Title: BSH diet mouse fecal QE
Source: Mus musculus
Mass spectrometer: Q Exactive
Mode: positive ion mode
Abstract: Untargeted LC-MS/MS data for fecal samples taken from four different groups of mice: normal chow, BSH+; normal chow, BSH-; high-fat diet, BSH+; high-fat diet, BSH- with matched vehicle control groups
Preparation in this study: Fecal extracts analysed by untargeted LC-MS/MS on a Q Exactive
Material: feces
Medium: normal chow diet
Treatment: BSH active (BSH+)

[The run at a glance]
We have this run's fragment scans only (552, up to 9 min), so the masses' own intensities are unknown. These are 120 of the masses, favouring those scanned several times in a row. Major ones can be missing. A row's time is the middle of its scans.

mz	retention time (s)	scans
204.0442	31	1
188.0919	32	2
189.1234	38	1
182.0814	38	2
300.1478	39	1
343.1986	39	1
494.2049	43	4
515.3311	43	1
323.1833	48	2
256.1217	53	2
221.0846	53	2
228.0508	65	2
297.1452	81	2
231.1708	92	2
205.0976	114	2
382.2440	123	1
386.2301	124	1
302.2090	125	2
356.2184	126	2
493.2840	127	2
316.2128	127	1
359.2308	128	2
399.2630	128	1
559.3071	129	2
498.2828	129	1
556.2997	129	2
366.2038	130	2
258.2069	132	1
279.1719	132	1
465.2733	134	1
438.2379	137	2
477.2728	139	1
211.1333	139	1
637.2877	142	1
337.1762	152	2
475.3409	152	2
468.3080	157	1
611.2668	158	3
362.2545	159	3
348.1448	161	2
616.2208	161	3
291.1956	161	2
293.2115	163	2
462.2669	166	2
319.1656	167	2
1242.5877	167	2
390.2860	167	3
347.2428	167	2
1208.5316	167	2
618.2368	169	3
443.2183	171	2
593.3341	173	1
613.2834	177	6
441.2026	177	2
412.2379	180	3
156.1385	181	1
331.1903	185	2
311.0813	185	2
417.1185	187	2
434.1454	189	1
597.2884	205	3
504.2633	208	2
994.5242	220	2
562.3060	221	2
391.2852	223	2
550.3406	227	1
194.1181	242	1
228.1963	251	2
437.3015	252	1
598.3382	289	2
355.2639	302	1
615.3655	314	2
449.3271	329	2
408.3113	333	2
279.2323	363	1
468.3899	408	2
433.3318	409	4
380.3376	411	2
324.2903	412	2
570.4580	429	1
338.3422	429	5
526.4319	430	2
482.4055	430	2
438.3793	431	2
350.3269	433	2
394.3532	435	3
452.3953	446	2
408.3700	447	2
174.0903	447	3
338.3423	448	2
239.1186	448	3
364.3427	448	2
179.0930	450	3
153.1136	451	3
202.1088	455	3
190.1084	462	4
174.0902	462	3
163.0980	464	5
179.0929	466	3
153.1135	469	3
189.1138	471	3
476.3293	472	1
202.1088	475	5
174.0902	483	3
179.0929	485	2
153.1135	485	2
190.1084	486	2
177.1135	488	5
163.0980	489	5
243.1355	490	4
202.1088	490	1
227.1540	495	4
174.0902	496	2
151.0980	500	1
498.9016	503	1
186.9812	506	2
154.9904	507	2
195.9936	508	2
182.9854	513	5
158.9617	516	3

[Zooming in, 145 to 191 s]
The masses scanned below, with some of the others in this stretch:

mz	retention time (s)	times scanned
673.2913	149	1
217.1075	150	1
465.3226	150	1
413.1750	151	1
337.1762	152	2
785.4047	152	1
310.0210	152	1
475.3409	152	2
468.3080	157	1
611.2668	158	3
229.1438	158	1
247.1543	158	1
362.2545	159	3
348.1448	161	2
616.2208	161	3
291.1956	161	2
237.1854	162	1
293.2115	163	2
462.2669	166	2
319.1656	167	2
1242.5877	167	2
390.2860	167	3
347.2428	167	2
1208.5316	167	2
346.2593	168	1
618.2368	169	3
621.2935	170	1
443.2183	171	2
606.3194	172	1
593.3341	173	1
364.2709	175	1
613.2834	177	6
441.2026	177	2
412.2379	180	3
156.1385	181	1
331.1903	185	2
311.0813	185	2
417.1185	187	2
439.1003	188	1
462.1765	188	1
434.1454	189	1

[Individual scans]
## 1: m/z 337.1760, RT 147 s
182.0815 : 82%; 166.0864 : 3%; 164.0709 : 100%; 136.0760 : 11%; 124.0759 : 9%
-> Likely formula C17H24N2O5 ([M+H]+, ion C17H25N2O5+). A better scan would help confirm this. Confidence 0.76.
Peak assignments:
- m/z 124.0759 C7H10NO+
- m/z 136.0760 C8H10NO+
- m/z 164.0709 C9H10NO2+ loss of C8H15NO3
- m/z 182.0815 C9H12NO3+ loss of C8H13NO2

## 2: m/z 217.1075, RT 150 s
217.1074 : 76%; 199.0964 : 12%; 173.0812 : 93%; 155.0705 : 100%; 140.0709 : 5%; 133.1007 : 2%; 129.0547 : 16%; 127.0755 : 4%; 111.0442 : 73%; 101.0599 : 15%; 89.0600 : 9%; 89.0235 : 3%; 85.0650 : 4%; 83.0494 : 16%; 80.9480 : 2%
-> [M+H]+ of C10H16O5; best candidate, uncertain: Lactone G (AA-DEG), O=C1CCCCC(=O)OCCOCCO1. Confidence 0.62.
Peak assignments:
- m/z 83.0494 C5H7O+ loss of C5H10O4
- m/z 85.0650 C5H9O+ loss of C5H8O4
- m/z 89.0600 C4H9O2+ loss of C6H8O3
- m/z 101.0599 C5H9O2+ loss of C5H8O3
- m/z 111.0442 C6H7O2+ loss of C4H10O3
- m/z 129.0547 C6H9O3+ loss of C4H8O2
- m/z 155.0705 C8H11O3+ loss of C2H6O2
- m/z 173.0812 C8H13O4+ loss of C2H4O
- m/z 199.0964 C10H15O4+ loss of H2O
- m/z 217.1074 C10H17O5+ (precursor)
Candidates for C10H16O5 [M+H]+, with the chance of each:
- Lactone G (AA-DEG), O=C1CCCCC(=O)OCCOCCO1 (0.62)
- other (0.38)

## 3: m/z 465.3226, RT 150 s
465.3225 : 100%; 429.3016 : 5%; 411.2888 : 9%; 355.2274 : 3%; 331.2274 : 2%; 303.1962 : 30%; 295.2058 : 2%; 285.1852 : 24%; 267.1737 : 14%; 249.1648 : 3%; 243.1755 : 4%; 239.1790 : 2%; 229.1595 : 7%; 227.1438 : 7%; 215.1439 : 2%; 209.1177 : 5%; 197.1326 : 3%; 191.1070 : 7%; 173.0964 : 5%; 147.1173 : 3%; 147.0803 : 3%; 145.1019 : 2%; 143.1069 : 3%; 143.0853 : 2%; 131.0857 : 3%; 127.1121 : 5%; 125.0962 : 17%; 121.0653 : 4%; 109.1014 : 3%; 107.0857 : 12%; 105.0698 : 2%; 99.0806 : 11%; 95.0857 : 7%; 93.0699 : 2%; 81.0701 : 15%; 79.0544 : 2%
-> Likely formula C27H44O6 ([M+H]+, ion C27H45O6+). Confidence 0.80. Likely class: Steroids and steroid derivatives.
Peak assignments:
- m/z 79.0544 C6H7+
- m/z 81.0701 C6H9+
- m/z 93.0699 C7H9+
- m/z 95.0857 C7H11+
- m/z 99.0806 C6H11O+
- m/z 105.0698 C8H9+
- m/z 107.0857 C8H11+
- m/z 109.1014 C8H13+
- m/z 121.0653 C8H9O+
- m/z 125.0962 C8H13O+
- m/z 127.1121 C8H15O+
- m/z 131.0857 C10H11+
- m/z 143.0853 C11H11+
- m/z 143.1069 C8H15O2+
- m/z 145.1019 C11H13+
- m/z 147.0803 C10H11O+
- m/z 147.1173 C11H15+
- m/z 173.0964 C12H13O+
- m/z 191.1070 C12H15O2+
- m/z 197.1326 C15H17+
- m/z 209.1177 C12H17O3+
- m/z 215.1439 C15H19O+
- m/z 227.1438 C16H19O+
- m/z 229.1595 C16H21O+
- m/z 239.1790 C18H23+
- m/z 243.1755 C17H23O+
- m/z 249.1648 C19H21+
- m/z 303.1962 C19H27O3+ loss of C8H18O3
- m/z 331.2274 C21H31O3+ loss of C6H14O3
- m/z 411.2888 C27H39O3+ loss of 3 H2O
- m/z 429.3016 C27H41O4+ loss of 2 H2O
- m/z 465.3225 C27H45O6+ (precursor)
Candidates for C27H44O6 [M+H]+, with the chance of each:
- CC(C)(O)CCC(O)C(C)(O)C1CCC2C3=CC(=O)C4CC(O)C(O)CC4(C)C3CCC21C (0.14)
- Ecdysone, CC(C(O)CCC(C)(C)O)C1CCC2(O)C3=CC(=O)C4CC(O)C(O)CC4(C)C3CCC12C (0.05)
- 2-Deoxy-20-hydroxyecdysone, CC(C)(O)CCC(O)C(C)(O)C1CCC2(O)C3=CC(=O)C4CC(O)CCC4(C)C3CCC12C (0.03)
- other (0.78)

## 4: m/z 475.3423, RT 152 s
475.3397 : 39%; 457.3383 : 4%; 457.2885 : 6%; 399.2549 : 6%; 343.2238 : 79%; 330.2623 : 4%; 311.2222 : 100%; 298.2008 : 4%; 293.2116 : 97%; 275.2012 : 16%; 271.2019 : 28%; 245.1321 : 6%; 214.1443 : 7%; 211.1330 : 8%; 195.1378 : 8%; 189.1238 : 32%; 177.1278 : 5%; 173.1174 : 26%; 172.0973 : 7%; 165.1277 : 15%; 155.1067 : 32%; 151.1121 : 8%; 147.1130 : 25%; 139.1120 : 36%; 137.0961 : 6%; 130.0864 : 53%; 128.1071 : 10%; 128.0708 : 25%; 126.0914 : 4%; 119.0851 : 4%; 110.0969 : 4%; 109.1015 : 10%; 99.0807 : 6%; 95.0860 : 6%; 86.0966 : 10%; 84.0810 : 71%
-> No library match. No confident formula. By mass alone: 173.1174 C9H17O3+, 172.0973 C8H14NO3+, 165.1277 C11H17O+, 155.1067 C9H15O2+, 151.1121 C10H15O+, 147.1130 C6H15N2O2+, 139.1120 C9H15O+, 137.0961 C9H13O+, 130.0864 C6H12NO2+, 128.1071 C7H14NO+, 128.0708 C6H10NO2+, 109.1015 C8H13+, 99.0807 C6H11O+, 95.0860 C7H11+, 86.0966 C5H12N+, 84.0810 C5H10N+.

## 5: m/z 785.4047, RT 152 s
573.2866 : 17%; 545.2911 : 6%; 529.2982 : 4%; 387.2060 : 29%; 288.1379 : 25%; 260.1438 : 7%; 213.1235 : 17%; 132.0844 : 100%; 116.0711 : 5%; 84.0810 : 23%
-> Likely formula C38H56N8O8S ([M+H]+, ion C38H57N8O8S+). Confidence 0.77.
Peak assignments:
- m/z 84.0810 C5H10N+
- m/z 116.0711 C5H10NO2+
- m/z 132.0844 C6H14NS+
Candidates for C38H56N8O8S [M+H]+, with the chance of each:
- CSCCC(C(=O)NC(CCC(N)=O)C(=O)NC(C(=O)NC(Cc1c[nH]c2ccccc12)C(=O)N1CCCC1C(=O)N1CCCC1C(=O)O)C(C)C)N(C)C (in silico) (0.10)
- other (0.90)

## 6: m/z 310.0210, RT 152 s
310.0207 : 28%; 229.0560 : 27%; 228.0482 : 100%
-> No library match. Ranked ion formulas (unconfirmed): C13H12NO4S2+, score 0.24; C7H13NNaO9S+, score 0.11.

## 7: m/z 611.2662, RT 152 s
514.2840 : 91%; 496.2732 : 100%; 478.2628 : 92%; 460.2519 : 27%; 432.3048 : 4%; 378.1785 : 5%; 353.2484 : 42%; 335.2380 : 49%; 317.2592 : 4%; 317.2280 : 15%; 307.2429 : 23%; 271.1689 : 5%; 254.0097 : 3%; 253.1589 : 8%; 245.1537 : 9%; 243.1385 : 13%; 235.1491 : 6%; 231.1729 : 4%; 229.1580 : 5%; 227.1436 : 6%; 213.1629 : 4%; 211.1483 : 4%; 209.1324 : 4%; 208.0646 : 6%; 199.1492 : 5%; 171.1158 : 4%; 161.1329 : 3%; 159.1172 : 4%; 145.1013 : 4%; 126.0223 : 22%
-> Likely formula C26H43NO10S2 ([M+NH4]+, ion C26H47N2O10S2+). Confidence 0.82.
Peak assignments:
- m/z 126.0223 C2H8NO3S+
- m/z 159.1172 C12H15+
- m/z 199.1492 C15H19+
- m/z 208.0646 C7H14NO4S+
- m/z 211.1483 C16H19+
- m/z 227.1436 C16H19O+
- m/z 235.1491 C18H19+
- m/z 243.1385 C16H19O2+
- m/z 245.1537 C16H21O2+
- m/z 271.1689 C18H23O2+
- m/z 317.2280 C24H29+
- m/z 378.1785 C17H32NO4S2+
- m/z 514.2840 C26H44NO7S+ loss of H3NO3S
Candidates for C26H43NO10S2 [M+NH4]+, with the chance of each:
- CC(CCC(=O)NCCS(=O)(=O)O)C1CCC2C3C(O)CC4CC(OS(=O)(=O)O)CCC4(C)C3CC(=O)C12C (in silico) (0.16)
- CC(CCC(=O)NCCS(=O)(=O)O)C1CCC2C3C(OS(=O)(=O)O)CC4CC(O)CCC4(C)C3CC(=O)C12C (in silico) (0.03)
- other (0.81)

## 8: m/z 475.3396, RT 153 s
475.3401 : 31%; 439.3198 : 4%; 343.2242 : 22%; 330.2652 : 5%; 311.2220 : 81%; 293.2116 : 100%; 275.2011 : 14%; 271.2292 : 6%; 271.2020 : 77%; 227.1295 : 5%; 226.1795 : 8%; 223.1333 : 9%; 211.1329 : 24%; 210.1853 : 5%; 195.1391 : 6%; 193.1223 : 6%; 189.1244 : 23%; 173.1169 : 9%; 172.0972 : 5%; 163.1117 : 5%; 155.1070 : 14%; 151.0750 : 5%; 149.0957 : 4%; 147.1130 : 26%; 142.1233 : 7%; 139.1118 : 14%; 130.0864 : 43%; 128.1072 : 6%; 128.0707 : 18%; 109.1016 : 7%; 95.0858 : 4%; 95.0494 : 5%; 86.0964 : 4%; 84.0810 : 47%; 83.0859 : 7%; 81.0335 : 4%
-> Ion formula probably C24H47N2O7+. Confidence 0.59.
Peak assignments:
- m/z 81.0335 C5H5O+
- m/z 83.0859 C6H11+
- m/z 84.0810 C5H10N+
- m/z 95.0494 C6H7O+
- m/z 109.1016 C8H13+
- m/z 128.0707 C6H10NO2+
- m/z 128.1072 C7H14NO+
- m/z 130.0864 C6H12NO2+
- m/z 139.1118 C9H15O+
- m/z 142.1233 C8H16NO+
- m/z 147.1130 C6H15N2O2+
- m/z 151.0750 C9H11O2+
- m/z 155.1070 C9H15O2+
- m/z 163.1117 C11H15O+
- m/z 172.0972 C8H14NO3+
- m/z 173.1169 C9H17O3+
- m/z 189.1244 C8H17N2O3+
- m/z 193.1223 C12H17O2+
- m/z 195.1391 C12H19O2+
- m/z 210.1853 C13H24NO+
- m/z 211.1329 C12H19O3+
- m/z 223.1333 C13H19O3+
- m/z 271.2020 C14H27N2O3+
- m/z 311.2220 C18H31O4+ loss of C6H16N2O3
- m/z 330.2652 C18H36NO4+ loss of C6H11NO3
- m/z 343.2242 C17H31N2O5+ loss of C7H16O2
- m/z 475.3401 C24H47N2O7+ (precursor)

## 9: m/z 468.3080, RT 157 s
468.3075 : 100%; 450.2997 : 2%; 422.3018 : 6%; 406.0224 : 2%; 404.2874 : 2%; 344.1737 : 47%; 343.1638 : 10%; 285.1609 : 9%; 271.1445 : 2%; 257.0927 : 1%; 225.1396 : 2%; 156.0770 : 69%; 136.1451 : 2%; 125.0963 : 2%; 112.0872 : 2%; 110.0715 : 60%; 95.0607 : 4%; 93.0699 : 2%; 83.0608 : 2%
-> Likely formula C24H41N3O6 ([M+H]+, ion C24H42N3O6+). Confidence 0.83. Likely class: Carboxylic acids and derivatives. A better scan would help confirm this.
Peak assignments:
- m/z 95.0607 C5H7N2+
- m/z 110.0715 C5H8N3+
- m/z 156.0770 C6H10N3O2+
- m/z 422.3018 C23H40N3O4+ loss of CH2O2
- m/z 468.3075 C24H42N3O6+ (precursor)

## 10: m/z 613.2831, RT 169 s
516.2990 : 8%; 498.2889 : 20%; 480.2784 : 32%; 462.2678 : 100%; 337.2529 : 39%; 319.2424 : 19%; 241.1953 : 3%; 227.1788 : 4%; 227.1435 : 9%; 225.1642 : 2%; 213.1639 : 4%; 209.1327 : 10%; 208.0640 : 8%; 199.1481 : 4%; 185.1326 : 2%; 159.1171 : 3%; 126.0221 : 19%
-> Ion formula C26H49N2O10S2+; adduct and structure open.

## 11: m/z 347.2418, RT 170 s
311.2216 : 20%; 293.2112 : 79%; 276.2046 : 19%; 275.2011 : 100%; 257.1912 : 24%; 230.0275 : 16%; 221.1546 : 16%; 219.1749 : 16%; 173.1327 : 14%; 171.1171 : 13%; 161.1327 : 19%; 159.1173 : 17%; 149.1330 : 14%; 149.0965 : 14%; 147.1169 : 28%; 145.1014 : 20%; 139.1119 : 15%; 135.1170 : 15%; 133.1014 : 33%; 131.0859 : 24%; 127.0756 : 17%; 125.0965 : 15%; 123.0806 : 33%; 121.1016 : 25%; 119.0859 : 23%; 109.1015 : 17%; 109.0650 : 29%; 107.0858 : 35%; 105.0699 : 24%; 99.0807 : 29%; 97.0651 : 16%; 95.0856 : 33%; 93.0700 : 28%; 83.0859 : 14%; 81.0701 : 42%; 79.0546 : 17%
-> Likely formula C18H34O6 ([M+H]+, ion C18H35O6+). Confidence 0.94. Likely class: Fatty Acyls.
Peak assignments:
- m/z 79.0546 C6H7+
- m/z 81.0701 C6H9+
- m/z 83.0859 C6H11+
- m/z 93.0700 C7H9+
- m/z 95.0856 C7H11+
- m/z 97.0651 C6H9O+
- m/z 99.0807 C6H11O+
- m/z 105.0699 C8H9+
- m/z 107.0858 C8H11+
- m/z 109.0650 C7H9O+
- m/z 109.1015 C8H13+
- m/z 119.0859 C9H11+
- m/z 121.1016 C9H13+
- m/z 123.0806 C8H11O+
- m/z 125.0965 C8H13O+
- m/z 127.0756 C7H11O2+
- m/z 131.0859 C10H11+
- m/z 133.1014 C10H13+
- m/z 135.1170 C10H15+
- m/z 139.1119 C9H15O+
- m/z 145.1014 C11H13+
- m/z 147.1169 C11H15+
- m/z 149.0965 C10H13O+
- m/z 149.1330 C11H17+
- m/z 159.1173 C12H15+
- m/z 161.1327 C12H17+
- m/z 171.1171 C13H15+
- m/z 173.1327 C13H17+
- m/z 219.1749 C15H23O+
- m/z 257.1912 C18H25O+
- m/z 275.2011 C18H27O2+
- m/z 293.2112 C18H29O3+ loss of 3 H2O
- m/z 311.2216 C18H31O4+ loss of 2 H2O

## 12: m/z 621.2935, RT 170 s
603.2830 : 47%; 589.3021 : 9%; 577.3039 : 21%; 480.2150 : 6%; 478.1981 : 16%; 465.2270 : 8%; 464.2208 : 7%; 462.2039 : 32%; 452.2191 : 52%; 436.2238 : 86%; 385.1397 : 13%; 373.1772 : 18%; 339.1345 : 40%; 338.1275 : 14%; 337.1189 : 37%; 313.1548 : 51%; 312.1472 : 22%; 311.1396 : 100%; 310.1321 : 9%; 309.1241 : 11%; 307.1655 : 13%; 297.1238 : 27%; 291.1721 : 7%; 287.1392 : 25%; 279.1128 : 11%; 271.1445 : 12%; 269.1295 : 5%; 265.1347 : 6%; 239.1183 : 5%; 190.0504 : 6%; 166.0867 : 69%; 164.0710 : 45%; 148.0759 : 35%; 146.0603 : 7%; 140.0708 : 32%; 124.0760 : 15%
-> Ion formula probably C33H41N4O8+. Confidence 0.71.
Peak assignments:
- m/z 124.0760 C7H10NO+
- m/z 140.0708 C7H10NO2+
- m/z 146.0603 C9H8NO+
- m/z 148.0759 C9H10NO+
- m/z 164.0710 C9H10NO2+
- m/z 166.0867 C9H12NO2+
- m/z 190.0504 C10H8NO3+
- m/z 239.1183 C15H15N2O+
- m/z 265.1347 C17H17N2O+
- m/z 269.1295 C16H17N2O2+
- m/z 271.1445 C16H19N2O2+
- m/z 279.1128 C17H15N2O2+
- m/z 287.1392 C16H19N2O3+
- m/z 291.1721 C16H23N2O3+
- m/z 297.1238 C17H17N2O3+
- m/z 307.1655 C16H23N2O4+
- m/z 309.1241 C18H17N2O3+
- m/z 311.1396 C18H19N2O3+
- m/z 312.1472 C18H20N2O3+•
- m/z 313.1548 C18H21N2O3+
- m/z 337.1189 C19H17N2O4+
- m/z 338.1275 C19H18N2O4+•
- m/z 339.1345 C19H19N2O4+
- m/z 373.1772 C20H25N2O5+
- m/z 385.1397 C20H21N2O6+
- m/z 436.2238 C25H30N3O4+ loss of C8H11NO4
- m/z 452.2191 C25H30N3O5+ loss of C8H11NO3
- m/z 462.2039 C26H28N3O5+ loss of C7H13NO3
- m/z 465.2270 C28H33O6+ loss of C5H8N4O2
- m/z 478.1981 C26H28N3O6+ loss of C7H13NO2
- m/z 577.3039 C32H41N4O6+ loss of CO2
- m/z 603.2830 C33H39N4O7+ loss of H2O

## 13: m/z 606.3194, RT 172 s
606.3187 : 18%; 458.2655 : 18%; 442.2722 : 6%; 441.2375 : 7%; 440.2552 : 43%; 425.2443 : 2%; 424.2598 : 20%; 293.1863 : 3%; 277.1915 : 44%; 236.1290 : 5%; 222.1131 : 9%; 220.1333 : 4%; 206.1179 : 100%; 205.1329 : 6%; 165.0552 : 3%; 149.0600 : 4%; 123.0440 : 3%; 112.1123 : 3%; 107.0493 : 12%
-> Ion formula probably C34H44N3O7+. Confidence 0.62.
Peak assignments:
- m/z 107.0493 C7H7O+
- m/z 205.1329 C12H17N2O+
- m/z 206.1179 C12H16NO2+
- m/z 220.1333 C13H18NO2+
- m/z 222.1131 C12H16NO3+
- m/z 236.1290 C13H18NO3+
- m/z 277.1915 C16H25N2O2+
- m/z 424.2598 C25H34N3O3+ loss of C9H10O4
- m/z 440.2552 C25H34N3O4+ loss of C9H10O3
- m/z 441.2375 C25H33N2O5+ loss of C9H11NO2
- m/z 458.2655 C25H36N3O5+ loss of C9H8O2
- m/z 606.3187 C34H44N3O7+ (precursor)
Candidates for C34H43N3O7 [M+H]+, with the chance of each:
- O=C(CCc1ccc(O)cc1)NCCCCN(CCCNC(=O)CCc1ccc(O)cc1)C(=O)CCc1ccc(O)c(O)c1 (in silico) (0.06)
- O=C(CCc1ccc(O)c(O)c1)NCCCCN(CCCNC(=O)CCc1ccc(O)cc1)C(=O)CCc1ccc(O)cc1 (in silico) (0.04)
- other (0.90)

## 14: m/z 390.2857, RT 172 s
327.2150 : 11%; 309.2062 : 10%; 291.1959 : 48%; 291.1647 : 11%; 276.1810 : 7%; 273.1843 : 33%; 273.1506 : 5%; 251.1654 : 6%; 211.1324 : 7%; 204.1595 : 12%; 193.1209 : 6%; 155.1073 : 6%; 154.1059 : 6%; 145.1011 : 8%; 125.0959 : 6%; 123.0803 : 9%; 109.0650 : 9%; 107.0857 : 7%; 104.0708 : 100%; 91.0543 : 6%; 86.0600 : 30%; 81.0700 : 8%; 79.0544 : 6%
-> Ion formula probably C20H40NO6+. A better scan would help confirm this. Confidence 0.72.
Peak assignments:
- m/z 79.0544 C6H7+
- m/z 81.0700 C6H9+
- m/z 86.0600 C4H8NO+
- m/z 91.0543 C7H7+
- m/z 104.0708 C4H10NO2+
- m/z 107.0857 C8H11+
- m/z 109.0650 C7H9O+
- m/z 123.0803 C8H11O+
- m/z 125.0959 C8H13O+
- m/z 145.1011 C11H13+
- m/z 155.1073 C9H15O2+
- m/z 204.1595 C10H22NO3+ loss of C10H18O3
- m/z 211.1324 C12H19O3+
- m/z 273.1843 C18H25O2+
- m/z 276.1810 C13H26NO5+ loss of C7H14O
- m/z 291.1959 C18H27O3+
- m/z 309.2062 C18H29O4+

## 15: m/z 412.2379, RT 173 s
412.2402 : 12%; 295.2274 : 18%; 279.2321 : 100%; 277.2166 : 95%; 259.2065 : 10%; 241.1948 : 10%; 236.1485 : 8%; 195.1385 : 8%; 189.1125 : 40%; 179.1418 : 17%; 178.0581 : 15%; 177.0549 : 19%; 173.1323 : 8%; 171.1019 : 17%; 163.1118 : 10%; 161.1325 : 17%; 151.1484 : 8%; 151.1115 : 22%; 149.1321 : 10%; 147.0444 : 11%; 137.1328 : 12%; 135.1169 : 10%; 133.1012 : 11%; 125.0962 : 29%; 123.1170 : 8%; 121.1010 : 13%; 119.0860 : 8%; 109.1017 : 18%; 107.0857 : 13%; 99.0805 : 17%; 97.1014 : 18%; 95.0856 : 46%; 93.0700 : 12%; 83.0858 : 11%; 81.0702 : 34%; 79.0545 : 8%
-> Ion formula probably C18H38NO7S+. Confidence 0.72.
Peak assignments:
- m/z 79.0545 C6H7+
- m/z 81.0702 C6H9+
- m/z 83.0858 C6H11+
- m/z 93.0700 C7H9+
- m/z 95.0856 C7H11+
- m/z 97.1014 C7H13+
- m/z 99.0805 C6H11O+
- m/z 107.0857 C8H11+
- m/z 109.1017 C8H13+
- m/z 119.0860 C9H11+
- m/z 121.1010 C9H13+
- m/z 123.1170 C9H15+
- m/z 125.0962 C8H13O+
- m/z 133.1012 C10H13+
- m/z 135.1169 C10H15+
- m/z 137.1328 C10H17+
- m/z 147.0444 C9H7O2+
- m/z 149.1321 C11H17+
- m/z 151.1115 C10H15O+
- m/z 151.1484 C11H19+
- m/z 161.1325 C12H17+
- m/z 163.1118 C11H15O+
- m/z 171.1019 C9H15O3+
- m/z 173.1323 C13H17+
- m/z 177.0549 C10H9O3+
- m/z 189.1125 C9H17O4+
- m/z 195.1385 C12H19O2+
- m/z 412.2402 C18H38NO7S+ (precursor)

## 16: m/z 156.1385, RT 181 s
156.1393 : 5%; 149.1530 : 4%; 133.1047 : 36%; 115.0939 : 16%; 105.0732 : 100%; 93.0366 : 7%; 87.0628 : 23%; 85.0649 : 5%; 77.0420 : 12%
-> Ion formula C9H18NO+; adduct and structure open. Possibly formed in the source. Some main peaks are unassigned, so the spectrum may be mixed.

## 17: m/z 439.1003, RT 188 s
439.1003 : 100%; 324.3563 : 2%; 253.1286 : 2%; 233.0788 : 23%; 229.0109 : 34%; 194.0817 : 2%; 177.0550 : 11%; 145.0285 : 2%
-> Likely formula C21H20O9 ([M+Na]+, ion C21H20NaO9+). Confidence 0.86.
Peak assignments:
- m/z 145.0285 C9H5O2+
- m/z 177.0550 C10H9O3+
- m/z 229.0109 C10H6NaO5+
- m/z 233.0788 C11H14NaO4+
- m/z 439.1003 C21H20NaO9+ (precursor)
Candidates for C21H20O9 [M+Na]+, with the chance of each:
- Cleomiscosin C, COc1cc(C2Oc3c(OC)cc4ccc(=O)oc4c3OC2CO)cc(OC)c1O (0.22)
- Aleuritin, COc1cc(C2Oc3c(OC)cc4oc(=O)ccc4c3OC2CO)cc(OC)c1O (0.11)
- COc1cc2ccc(=O)oc2c2c1OC(CO)C(c1ccc(O)c(OC)c1OC)O2 (0.10)
- COc1cc(C2Oc3c(c(CO)cc4ccc(=O)oc34)OC2CO)cc(CO)c1O (0.06)
- COc1cc(O)c(C2Oc3c(OC)cc4ccc(=O)oc4c3OC2CO)cc1OC (in silico) (0.03)
- other (0.48)

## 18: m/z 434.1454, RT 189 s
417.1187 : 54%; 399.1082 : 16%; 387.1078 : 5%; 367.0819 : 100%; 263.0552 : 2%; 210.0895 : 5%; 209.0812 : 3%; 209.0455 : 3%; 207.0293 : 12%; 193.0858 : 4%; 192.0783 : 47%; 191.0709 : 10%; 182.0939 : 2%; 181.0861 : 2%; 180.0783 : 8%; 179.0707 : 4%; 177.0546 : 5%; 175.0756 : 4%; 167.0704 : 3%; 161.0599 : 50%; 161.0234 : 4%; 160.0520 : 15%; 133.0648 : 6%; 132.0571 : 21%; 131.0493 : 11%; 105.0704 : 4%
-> Appears at about the same time as scan 17, and together they fit one molecule, C21H20O9, as [M+Na]+ there and [M+NH4]+ here. Tentatively Cleomiscosin C, COc1cc(C2Oc3c(OC)cc4ccc(=O)oc4c3OC2CO)cc(OC)c1O or a related isomer (C21H20O9, [M+NH4]+). Confidence 0.52. Likely class: Coumarinolignans.
Peak assignments:
- m/z 131.0493 C9H7O+
- m/z 132.0571 C9H8O+•
- m/z 133.0648 C9H9O+
- m/z 160.0520 C10H8O2+•
- m/z 161.0234 C9H5O3+
- m/z 161.0599 C10H9O2+
- m/z 177.0546 C10H9O3+
- m/z 191.0709 C11H11O3+
- m/z 192.0783 C11H12O3+•
- m/z 207.0293 C10H7O5+
- m/z 367.0819 C20H15O7+
- m/z 387.1078 C20H19O8+ loss of CH5NO
- m/z 399.1082 C21H19O8+ loss of H2O + NH3
- m/z 417.1187 C21H21O9+ loss of NH3
Candidates for C21H20O9 [M+NH4]+, with the chance of each:
- Cleomiscosin C, COc1cc(C2Oc3c(OC)cc4ccc(=O)oc4c3OC2CO)cc(OC)c1O (0.12)
- other (0.88)

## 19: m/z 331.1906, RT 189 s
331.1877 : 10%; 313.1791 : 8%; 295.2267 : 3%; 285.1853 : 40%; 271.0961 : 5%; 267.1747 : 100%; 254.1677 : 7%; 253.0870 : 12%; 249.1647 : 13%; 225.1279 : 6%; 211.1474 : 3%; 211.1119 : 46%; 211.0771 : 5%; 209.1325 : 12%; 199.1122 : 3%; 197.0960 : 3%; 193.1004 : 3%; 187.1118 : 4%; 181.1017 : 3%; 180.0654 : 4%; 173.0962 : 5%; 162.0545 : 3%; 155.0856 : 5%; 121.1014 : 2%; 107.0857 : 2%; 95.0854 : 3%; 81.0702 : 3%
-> Tentatively 15-Hydroxy-7-oxodehydroabietic acid, CC(C)(O)c1ccc2c(c1)C(=O)CC1C(C)(C(=O)O)CCCC21C or a related isomer (C20H26O4, [M+H]+). Confidence 0.65. Likely class: Prenol lipids.
Peak assignments:
- m/z 155.0856 C12H11+ loss of C8H16O4
- m/z 173.0962 C12H13O+ loss of C8H14O3
- m/z 187.1118 C13H15O+ loss of C7H12O3
- m/z 209.1325 C16H17+ loss of C4H10O4
- m/z 211.1119 C15H15O+ loss of C5H12O3
- m/z 225.1279 C16H17O+ loss of C4H10O3
- m/z 249.1647 C19H21+
- m/z 267.1747 C19H23O+ loss of CH2O2 + H2O
- m/z 285.1853 C19H25O2+ loss of CH2O2
- m/z 313.1791 C20H25O3+ loss of H2O
- m/z 331.1877 C20H27O4+ (precursor)
Candidates for C20H26O4 [M+H]+, with the chance of each:
- 15-Hydroxy-7-oxodehydroabietic acid, CC(C)(O)c1ccc2c(c1)C(=O)CC1C(C)(C(=O)O)CCCC21C (0.24)
- C=C(CO)c1ccc2c(c1)C(O)CC1C(C)(C(=O)O)CCCC21C (0.12)
- other (0.64)

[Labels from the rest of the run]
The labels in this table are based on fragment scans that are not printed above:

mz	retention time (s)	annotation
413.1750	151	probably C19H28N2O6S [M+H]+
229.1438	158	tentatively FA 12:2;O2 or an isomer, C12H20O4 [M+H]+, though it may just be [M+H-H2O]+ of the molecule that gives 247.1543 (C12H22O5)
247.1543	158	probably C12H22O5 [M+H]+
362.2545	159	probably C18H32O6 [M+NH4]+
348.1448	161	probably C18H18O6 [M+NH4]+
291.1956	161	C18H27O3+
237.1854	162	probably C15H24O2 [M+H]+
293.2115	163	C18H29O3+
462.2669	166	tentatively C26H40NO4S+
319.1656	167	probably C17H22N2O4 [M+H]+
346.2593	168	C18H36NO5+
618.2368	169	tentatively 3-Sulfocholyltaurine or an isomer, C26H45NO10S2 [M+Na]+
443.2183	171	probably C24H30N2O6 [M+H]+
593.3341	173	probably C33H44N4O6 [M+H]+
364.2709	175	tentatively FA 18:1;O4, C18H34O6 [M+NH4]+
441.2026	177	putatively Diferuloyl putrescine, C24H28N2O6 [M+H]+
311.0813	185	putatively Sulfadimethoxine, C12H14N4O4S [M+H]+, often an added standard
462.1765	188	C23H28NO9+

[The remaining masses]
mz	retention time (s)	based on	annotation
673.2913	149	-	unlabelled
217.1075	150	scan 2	tentatively Lactone G (AA-DEG), C10H16O5 [M+H]+, usually a lab contaminant
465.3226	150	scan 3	probably C27H44O6 [M+H]+
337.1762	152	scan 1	probably C17H24N2O5 [M+H]+
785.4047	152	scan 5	probably C38H56N8O8S [M+H]+
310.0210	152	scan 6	unlabelled
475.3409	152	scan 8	tentatively C24H47N2O7+
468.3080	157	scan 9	probably C24H41N3O6 [M+H]+
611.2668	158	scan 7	probably C26H43NO10S2 [M+NH4]+
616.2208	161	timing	probably [M+Na]+ of the molecule that gives 611.2668 (C26H43NO10S2)
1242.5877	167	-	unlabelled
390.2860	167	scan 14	tentatively C20H40NO6+
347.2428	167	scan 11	probably C18H34O6 [M+H]+
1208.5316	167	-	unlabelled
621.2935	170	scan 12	tentatively C33H41N4O8+
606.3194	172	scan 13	tentatively C34H44N3O7+
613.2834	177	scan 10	probably C26H49N2O10S2+
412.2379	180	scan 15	tentatively C18H38NO7S+
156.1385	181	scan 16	probably C9H18NO+ (the spectrum may be mixed)
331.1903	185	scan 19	tentatively 15-Hydroxy-7-oxodehydroabietic acid or an isomer, C20H26O4 [M+H]+
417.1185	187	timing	probably [M+H]+ of the molecule that gives 434.1454 (tentatively Cleomiscosin C or an isomer)
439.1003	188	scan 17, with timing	probably [M+Na]+ of the molecule that gives 434.1454 (tentatively Cleomiscosin C or an isomer)
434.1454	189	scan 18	tentatively Cleomiscosin C or an isomer, C21H20O9 [M+NH4]+

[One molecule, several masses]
- At 158 s, 2 masses probably come from one molecule, C26H43NO10S2: 611.2668 [M+NH4]+ and 616.2208 [M+Na]+.
- At 189 s, 3 masses probably come from one molecule, tentatively Cleomiscosin C or an isomer (C21H20O9): 434.1454 [M+NH4]+, 417.1185 [M+H]+ and 439.1003 [M+Na]+.